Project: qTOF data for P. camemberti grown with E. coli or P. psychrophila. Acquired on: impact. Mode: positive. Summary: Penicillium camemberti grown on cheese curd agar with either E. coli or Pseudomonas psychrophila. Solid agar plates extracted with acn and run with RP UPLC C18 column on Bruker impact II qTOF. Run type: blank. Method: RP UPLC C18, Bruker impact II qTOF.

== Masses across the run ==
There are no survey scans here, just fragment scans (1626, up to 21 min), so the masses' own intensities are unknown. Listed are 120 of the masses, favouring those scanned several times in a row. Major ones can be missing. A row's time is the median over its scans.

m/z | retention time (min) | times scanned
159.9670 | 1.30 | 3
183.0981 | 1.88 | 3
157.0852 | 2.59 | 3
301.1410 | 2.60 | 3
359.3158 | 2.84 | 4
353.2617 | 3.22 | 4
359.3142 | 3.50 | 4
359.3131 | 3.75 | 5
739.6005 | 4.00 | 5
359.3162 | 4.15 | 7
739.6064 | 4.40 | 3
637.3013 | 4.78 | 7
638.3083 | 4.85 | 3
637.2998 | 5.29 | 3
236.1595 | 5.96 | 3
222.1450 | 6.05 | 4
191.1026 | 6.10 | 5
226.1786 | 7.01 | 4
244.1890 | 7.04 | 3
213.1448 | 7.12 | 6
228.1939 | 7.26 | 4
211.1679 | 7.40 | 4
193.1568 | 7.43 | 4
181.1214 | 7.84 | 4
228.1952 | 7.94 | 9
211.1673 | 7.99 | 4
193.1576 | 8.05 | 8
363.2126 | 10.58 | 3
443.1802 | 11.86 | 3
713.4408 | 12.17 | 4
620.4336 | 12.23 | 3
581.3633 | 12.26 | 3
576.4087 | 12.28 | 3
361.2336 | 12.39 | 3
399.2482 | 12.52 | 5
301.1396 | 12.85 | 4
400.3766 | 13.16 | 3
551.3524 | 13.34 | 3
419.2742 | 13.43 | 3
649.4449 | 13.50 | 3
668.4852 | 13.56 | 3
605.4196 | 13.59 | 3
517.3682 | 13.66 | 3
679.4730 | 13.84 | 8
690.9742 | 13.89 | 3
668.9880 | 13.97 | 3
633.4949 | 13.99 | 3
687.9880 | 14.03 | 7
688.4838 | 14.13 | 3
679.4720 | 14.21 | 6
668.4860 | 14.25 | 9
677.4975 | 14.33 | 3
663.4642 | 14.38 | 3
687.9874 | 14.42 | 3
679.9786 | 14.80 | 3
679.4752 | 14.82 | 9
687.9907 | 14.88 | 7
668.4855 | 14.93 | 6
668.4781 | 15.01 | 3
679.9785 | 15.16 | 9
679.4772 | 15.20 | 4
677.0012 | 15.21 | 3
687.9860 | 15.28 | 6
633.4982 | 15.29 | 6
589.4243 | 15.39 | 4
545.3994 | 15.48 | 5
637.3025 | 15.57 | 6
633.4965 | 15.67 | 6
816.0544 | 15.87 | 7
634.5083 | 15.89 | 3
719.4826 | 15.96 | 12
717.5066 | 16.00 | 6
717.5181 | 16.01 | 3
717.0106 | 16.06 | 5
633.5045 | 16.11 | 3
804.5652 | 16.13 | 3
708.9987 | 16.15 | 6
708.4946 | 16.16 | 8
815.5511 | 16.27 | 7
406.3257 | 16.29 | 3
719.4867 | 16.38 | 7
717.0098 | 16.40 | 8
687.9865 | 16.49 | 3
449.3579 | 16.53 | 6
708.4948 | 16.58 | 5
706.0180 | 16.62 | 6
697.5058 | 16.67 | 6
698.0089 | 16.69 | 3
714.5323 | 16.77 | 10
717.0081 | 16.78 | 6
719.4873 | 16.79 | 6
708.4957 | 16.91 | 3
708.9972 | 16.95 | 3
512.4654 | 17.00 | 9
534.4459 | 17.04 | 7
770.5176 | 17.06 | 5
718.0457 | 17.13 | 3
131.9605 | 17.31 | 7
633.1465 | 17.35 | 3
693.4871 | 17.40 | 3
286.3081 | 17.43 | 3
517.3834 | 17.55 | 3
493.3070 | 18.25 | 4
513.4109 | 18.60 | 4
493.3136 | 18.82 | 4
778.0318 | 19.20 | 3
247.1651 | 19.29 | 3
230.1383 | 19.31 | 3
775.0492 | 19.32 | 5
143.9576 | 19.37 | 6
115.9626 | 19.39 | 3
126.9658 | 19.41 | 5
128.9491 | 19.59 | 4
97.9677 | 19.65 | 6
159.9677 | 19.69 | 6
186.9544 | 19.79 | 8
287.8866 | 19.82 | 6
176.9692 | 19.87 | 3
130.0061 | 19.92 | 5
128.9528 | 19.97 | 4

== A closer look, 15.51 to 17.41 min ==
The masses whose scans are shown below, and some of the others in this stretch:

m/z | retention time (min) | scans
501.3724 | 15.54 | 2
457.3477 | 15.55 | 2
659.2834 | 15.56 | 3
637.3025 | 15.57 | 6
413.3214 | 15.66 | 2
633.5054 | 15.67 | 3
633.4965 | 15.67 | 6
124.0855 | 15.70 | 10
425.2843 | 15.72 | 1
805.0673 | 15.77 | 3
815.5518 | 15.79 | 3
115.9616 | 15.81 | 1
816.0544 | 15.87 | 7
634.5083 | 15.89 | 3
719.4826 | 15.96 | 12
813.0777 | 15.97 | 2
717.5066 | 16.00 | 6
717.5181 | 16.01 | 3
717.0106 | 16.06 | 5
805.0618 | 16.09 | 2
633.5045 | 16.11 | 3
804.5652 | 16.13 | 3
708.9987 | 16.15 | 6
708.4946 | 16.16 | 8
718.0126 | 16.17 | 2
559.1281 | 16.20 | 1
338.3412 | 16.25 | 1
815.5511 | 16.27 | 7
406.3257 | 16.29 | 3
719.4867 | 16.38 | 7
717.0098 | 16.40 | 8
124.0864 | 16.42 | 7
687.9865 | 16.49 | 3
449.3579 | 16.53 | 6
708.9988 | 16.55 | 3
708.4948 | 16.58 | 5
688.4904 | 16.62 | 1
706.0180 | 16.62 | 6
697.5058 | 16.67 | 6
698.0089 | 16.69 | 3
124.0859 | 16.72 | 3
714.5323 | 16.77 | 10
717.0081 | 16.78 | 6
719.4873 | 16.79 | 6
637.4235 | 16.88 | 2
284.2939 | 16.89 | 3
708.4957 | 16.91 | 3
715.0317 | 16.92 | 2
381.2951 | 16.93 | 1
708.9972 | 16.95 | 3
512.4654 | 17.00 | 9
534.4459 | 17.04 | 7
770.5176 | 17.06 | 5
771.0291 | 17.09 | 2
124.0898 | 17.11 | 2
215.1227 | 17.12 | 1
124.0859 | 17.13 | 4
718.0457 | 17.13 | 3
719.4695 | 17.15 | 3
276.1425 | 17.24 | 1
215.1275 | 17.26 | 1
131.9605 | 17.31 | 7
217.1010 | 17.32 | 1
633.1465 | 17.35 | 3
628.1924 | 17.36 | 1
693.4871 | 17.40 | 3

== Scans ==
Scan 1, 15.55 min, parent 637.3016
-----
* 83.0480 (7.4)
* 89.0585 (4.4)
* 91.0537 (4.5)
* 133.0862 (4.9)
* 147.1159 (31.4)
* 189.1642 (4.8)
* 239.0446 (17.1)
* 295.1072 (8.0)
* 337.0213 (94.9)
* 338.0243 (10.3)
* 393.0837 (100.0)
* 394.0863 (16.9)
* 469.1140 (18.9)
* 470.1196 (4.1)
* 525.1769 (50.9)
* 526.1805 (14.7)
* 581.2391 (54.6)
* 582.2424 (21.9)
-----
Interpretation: Best ion formula, uncertain: C33H51O8P2+.

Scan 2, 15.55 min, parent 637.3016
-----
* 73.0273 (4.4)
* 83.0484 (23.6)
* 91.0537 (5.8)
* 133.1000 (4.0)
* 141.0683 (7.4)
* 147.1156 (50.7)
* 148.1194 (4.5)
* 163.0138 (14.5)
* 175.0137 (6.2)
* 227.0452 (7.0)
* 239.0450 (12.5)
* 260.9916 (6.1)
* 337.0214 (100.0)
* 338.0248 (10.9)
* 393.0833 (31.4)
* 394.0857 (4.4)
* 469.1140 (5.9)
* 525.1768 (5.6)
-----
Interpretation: Best ion formula, uncertain: C33H51O8P2+. A better scan would help confirm this.

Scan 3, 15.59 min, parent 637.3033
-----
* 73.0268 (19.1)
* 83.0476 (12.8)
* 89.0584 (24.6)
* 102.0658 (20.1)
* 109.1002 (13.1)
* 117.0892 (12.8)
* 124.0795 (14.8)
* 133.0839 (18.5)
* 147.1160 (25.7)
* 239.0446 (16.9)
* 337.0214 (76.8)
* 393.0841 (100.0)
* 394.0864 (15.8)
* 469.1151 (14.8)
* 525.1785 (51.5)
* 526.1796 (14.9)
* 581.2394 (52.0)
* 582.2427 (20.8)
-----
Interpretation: Likely formula C33H50O8P2 ([M+H]+, ion C33H51O8P2+).

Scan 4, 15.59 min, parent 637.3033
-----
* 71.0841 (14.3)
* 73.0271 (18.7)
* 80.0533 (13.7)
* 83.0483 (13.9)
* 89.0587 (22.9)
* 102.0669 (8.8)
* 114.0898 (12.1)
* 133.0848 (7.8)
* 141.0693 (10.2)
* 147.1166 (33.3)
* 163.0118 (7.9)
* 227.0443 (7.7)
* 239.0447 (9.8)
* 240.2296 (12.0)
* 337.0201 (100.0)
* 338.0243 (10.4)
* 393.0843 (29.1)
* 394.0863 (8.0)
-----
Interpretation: Best ion formula, uncertain: C33H51O8P2+. A better scan would help confirm this.

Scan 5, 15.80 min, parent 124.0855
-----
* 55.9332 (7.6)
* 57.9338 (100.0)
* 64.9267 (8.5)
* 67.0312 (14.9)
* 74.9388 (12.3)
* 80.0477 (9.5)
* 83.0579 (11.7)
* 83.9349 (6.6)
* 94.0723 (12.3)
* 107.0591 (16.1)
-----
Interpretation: Best ion formula, uncertain: C6H10N3+. A better scan would help confirm this. Some main peaks are unassigned, so the spectrum may be mixed.

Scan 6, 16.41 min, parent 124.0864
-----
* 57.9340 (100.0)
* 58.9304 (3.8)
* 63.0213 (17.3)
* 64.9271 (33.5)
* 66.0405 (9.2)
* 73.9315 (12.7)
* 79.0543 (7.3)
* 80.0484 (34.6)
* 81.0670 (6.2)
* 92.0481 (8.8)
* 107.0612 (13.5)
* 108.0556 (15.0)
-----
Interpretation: Best ion formula, uncertain: C6H10N3+. Some main peaks are unassigned, so the spectrum may be mixed.

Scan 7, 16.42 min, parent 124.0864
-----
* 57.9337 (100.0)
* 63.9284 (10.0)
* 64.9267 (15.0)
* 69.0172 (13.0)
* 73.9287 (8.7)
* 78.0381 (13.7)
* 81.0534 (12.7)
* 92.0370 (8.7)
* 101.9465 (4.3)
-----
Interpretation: Best ion formula, uncertain: C6H10N3+. A better scan would help confirm this. Some main peaks are unassigned, so the spectrum may be mixed.

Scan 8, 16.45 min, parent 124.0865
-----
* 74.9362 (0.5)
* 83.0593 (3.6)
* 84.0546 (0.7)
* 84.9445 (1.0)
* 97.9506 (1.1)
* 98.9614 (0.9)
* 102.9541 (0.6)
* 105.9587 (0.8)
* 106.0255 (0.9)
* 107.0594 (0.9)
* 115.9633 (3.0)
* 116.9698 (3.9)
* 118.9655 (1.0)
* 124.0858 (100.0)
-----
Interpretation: Best ion formula, uncertain: C6H10N3+. A better scan would help confirm this.

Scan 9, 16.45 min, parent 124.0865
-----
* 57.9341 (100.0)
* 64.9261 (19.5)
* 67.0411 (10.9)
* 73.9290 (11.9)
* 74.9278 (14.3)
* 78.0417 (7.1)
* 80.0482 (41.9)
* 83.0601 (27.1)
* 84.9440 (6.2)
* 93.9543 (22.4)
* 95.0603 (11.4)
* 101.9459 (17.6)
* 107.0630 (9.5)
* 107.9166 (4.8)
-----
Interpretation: Best ion formula, uncertain: C6H10N3+. A better scan would help confirm this. Some main peaks are unassigned, so the spectrum may be mixed.

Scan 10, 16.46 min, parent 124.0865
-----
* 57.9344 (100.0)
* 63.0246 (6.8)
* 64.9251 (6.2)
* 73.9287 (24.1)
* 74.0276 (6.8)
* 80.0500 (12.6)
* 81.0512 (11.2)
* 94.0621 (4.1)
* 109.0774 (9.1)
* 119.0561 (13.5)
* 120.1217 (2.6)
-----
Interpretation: Best ion formula, uncertain: C6H10N3+. A better scan would help confirm this. Some main peaks are unassigned, so the spectrum may be mixed.

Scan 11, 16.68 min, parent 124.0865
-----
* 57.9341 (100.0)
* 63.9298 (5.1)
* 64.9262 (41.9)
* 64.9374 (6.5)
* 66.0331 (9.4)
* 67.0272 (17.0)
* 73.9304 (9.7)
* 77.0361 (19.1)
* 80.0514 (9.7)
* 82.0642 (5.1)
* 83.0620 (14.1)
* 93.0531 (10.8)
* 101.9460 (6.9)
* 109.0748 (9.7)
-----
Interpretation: Best ion formula, uncertain: C6H10N3+. Some main peaks are unassigned, so the spectrum may be mixed.

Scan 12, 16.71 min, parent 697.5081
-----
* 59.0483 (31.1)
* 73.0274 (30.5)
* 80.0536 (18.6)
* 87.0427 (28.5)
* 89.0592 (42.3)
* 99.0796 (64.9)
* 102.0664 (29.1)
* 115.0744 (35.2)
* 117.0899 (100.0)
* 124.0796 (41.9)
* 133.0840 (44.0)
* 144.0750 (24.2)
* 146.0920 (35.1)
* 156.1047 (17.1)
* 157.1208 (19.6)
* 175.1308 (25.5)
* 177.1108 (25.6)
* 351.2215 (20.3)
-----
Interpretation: Best ion formula, uncertain: C36H73O12+. A better scan would help confirm this.

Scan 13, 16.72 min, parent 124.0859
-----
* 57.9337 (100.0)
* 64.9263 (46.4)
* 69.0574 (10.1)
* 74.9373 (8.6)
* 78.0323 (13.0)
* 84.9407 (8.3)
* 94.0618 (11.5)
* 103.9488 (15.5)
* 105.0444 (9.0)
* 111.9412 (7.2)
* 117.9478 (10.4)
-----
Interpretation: Best ion formula, uncertain: C6H10N3+. A better scan would help confirm this. Some main peaks are unassigned, so the spectrum may be mixed.

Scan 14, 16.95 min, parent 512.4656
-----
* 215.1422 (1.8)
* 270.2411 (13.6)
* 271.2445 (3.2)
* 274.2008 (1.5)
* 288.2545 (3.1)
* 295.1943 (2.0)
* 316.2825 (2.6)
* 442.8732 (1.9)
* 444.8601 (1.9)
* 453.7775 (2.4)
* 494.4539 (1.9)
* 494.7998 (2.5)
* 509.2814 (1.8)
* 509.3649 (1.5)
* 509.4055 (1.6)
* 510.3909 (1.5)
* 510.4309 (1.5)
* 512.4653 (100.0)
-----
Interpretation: Best ion formula, uncertain: C31H62NO4+. A better scan would help confirm this.

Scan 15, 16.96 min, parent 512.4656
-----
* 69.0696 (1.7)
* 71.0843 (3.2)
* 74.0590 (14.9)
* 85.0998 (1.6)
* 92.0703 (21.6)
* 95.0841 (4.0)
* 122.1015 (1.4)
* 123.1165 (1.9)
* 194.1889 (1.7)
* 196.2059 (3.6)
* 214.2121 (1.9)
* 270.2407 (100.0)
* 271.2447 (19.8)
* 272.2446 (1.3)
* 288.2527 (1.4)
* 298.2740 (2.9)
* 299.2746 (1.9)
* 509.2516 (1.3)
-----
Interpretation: Best ion formula, uncertain: C31H62NO4+.

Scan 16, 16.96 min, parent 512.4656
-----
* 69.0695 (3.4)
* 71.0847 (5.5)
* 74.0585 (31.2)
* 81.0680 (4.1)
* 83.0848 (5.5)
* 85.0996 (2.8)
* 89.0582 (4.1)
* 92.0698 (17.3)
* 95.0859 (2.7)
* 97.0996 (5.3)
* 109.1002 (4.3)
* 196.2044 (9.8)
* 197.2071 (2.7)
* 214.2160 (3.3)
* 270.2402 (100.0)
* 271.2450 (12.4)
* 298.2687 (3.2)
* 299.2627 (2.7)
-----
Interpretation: Best ion formula, uncertain: C31H62NO4+.

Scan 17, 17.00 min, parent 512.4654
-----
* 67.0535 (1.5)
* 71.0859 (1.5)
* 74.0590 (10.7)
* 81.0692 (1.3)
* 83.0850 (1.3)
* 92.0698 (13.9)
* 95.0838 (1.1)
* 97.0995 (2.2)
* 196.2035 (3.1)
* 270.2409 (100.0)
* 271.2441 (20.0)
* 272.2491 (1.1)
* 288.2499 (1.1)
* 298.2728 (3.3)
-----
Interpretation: Best ion formula, uncertain: C31H62NO4+.

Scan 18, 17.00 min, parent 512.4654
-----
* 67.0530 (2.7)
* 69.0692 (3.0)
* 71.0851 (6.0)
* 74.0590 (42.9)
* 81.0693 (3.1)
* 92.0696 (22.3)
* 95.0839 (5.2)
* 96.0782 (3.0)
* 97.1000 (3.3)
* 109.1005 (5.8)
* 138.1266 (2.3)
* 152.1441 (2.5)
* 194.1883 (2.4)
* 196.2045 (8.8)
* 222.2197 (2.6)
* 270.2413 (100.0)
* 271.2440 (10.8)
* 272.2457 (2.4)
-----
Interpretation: Best ion formula, uncertain: C31H62NO4+.

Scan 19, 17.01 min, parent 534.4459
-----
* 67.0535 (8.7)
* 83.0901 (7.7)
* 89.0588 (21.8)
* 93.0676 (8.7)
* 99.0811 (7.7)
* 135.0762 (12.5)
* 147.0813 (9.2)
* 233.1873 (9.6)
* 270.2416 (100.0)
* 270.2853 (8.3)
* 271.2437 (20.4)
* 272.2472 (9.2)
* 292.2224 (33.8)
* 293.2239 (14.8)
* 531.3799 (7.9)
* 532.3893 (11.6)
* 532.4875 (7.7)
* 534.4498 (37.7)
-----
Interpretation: Best ion formula, uncertain: C31H61NNaO4+. This ion alone may not settle the call.

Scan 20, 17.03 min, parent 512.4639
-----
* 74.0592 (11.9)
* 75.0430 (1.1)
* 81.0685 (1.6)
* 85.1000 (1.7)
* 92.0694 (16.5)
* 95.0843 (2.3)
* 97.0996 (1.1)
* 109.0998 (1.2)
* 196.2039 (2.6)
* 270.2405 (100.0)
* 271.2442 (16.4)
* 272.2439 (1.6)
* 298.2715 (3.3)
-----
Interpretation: Best ion formula, uncertain: C31H62NO4+.

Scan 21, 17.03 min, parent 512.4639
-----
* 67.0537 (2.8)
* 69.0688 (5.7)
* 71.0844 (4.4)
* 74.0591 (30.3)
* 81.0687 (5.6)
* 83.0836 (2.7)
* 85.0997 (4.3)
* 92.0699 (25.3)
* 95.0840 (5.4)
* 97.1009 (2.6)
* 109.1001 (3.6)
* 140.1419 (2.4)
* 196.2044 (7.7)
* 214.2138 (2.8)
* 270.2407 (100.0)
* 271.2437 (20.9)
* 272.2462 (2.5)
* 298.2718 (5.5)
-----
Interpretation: Best ion formula, uncertain: C31H62NO4+.

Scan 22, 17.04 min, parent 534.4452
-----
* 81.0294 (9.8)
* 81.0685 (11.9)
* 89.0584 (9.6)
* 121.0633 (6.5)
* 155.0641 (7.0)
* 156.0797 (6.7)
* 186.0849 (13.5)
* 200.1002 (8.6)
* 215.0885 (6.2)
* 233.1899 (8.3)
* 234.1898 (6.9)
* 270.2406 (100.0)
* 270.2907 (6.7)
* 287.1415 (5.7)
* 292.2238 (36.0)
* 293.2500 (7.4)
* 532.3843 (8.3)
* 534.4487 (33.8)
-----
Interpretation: Best ion formula, uncertain: C31H61NNaO4+. This ion alone may not settle the call.

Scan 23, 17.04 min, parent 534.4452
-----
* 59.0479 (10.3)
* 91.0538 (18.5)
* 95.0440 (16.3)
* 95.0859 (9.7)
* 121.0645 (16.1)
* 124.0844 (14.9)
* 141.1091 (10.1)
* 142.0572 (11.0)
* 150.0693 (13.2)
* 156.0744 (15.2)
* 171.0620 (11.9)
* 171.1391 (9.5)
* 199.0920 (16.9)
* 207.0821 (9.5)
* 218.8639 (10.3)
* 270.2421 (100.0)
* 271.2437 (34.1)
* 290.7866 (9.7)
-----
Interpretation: Best ion formula, uncertain: C31H61NNaO4+. This ion alone may not settle the call.

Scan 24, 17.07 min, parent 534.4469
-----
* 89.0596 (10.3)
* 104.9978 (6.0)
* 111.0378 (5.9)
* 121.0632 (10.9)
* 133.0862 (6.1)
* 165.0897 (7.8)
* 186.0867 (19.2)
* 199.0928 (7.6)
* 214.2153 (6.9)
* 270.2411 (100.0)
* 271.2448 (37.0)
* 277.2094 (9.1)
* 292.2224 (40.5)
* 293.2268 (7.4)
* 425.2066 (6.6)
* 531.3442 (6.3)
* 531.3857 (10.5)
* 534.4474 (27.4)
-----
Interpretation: Best ion formula, uncertain: C31H61NNaO4+. This ion alone may not settle the call.

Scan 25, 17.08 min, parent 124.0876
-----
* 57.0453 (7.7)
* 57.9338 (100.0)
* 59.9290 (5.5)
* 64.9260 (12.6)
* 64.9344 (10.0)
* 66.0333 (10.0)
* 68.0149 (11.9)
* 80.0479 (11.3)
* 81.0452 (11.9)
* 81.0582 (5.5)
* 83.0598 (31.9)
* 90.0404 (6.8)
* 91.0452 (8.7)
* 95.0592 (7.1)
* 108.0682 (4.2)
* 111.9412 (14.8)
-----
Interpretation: Best ion formula, uncertain: C6H10N3+. A better scan would help confirm this. Some main peaks are unassigned, so the spectrum may be mixed.

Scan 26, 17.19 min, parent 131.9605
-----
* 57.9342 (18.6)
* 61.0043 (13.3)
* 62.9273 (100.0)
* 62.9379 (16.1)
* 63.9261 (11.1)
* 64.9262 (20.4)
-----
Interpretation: Likely inorganic or metal-containing ion. Confidence 0.65.

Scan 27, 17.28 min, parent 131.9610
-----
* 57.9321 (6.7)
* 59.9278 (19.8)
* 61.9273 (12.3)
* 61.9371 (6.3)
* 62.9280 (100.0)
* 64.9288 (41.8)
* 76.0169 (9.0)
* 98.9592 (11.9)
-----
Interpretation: Likely inorganic or metal-containing ion. Confidence 0.80.

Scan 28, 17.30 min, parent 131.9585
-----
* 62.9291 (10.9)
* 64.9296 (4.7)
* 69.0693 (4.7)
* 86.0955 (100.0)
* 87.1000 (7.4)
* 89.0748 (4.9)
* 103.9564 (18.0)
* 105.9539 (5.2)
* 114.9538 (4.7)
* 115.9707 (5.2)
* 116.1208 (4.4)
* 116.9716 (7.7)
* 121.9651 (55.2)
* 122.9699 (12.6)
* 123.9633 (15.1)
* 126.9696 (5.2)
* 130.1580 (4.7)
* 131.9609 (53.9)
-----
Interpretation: Likely inorganic or metal-containing ion. Confidence 0.65.

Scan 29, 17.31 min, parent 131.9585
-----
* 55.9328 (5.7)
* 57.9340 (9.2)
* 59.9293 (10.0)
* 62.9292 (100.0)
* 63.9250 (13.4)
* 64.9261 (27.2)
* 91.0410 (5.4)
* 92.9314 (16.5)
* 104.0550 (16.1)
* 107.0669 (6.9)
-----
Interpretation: Likely inorganic or metal-containing ion. Confidence 0.65.

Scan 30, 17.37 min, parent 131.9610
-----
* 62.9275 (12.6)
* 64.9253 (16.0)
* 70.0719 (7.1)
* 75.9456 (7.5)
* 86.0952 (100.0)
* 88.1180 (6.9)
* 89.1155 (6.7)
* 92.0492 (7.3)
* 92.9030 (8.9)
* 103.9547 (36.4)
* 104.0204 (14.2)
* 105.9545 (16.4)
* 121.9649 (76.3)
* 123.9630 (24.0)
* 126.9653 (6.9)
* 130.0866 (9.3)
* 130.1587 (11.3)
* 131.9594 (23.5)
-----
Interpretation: Likely inorganic or metal-containing ion. Confidence 0.65.

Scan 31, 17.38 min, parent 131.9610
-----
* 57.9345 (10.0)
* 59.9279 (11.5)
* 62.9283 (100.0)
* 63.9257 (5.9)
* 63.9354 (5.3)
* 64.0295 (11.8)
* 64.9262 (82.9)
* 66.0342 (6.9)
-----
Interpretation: Likely inorganic or metal-containing ion. Confidence 0.80.

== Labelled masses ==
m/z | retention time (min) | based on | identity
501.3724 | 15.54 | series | likely a PEG-type polymer or detergent, in a series with steps of C2H4O
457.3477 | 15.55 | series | likely a PEG-type polymer or detergent, in a series with steps of C2H4O
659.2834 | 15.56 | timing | probably [M+Na]+ of the molecule that gives 637.3025 (C33H50O8P2)
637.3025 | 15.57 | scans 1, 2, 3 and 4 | probably C33H50O8P2 [M+H]+
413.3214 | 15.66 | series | likely a PEG-type polymer or detergent, in a series with steps of C2H4O
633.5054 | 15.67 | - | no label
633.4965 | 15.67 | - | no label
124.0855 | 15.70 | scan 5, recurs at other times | tentatively C6H10N3+ (the spectrum may be mixed) (perhaps background, or a peak's tail)
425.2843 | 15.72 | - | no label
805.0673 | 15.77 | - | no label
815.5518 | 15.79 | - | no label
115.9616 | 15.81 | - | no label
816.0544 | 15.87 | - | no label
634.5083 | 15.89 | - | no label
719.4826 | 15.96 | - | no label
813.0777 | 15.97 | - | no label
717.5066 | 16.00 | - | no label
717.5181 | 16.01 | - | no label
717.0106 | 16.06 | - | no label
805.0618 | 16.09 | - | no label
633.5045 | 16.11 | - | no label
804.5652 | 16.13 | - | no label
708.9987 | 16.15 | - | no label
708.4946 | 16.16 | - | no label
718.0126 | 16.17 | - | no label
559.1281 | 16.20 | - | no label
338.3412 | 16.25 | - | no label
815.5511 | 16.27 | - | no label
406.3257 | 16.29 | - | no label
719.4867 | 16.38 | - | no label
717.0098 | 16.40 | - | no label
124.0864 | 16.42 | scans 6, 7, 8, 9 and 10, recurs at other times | tentatively C6H10N3+ (the spectrum may be mixed) (perhaps background, or a peak's tail)
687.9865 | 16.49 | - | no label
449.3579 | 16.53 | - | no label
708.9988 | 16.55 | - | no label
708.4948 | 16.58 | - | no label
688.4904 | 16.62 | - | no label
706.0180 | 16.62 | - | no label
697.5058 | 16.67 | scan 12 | tentatively C36H73O12+
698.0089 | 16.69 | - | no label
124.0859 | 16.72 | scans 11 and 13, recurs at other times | tentatively C6H10N3+ (the spectrum may be mixed) (perhaps background, or a peak's tail)
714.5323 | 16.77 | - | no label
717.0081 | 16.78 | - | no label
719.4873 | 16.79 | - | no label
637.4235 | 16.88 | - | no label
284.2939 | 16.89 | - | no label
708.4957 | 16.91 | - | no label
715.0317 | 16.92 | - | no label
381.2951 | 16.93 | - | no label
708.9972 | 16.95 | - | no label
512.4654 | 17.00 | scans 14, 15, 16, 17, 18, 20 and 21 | tentatively C31H62NO4+
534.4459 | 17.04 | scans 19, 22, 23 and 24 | tentatively C31H61NNaO4+
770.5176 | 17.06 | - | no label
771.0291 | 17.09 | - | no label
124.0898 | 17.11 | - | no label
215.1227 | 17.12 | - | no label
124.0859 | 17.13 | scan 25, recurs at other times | tentatively C6H10N3+ (the spectrum may be mixed) (perhaps background, or a peak's tail)
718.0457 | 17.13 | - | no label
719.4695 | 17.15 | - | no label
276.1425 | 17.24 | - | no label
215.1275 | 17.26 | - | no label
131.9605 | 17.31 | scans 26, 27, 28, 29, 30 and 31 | probably an inorganic or metal-containing ion
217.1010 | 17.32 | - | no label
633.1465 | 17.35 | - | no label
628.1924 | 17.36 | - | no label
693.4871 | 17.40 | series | likely a PEG-type polymer or detergent, in a series with steps of C2H4O

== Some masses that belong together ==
- At 15.57 min, 2 masses probably come from one molecule, C33H50O8P2: 637.3025 [M+H]+ and 659.2834 [M+Na]+.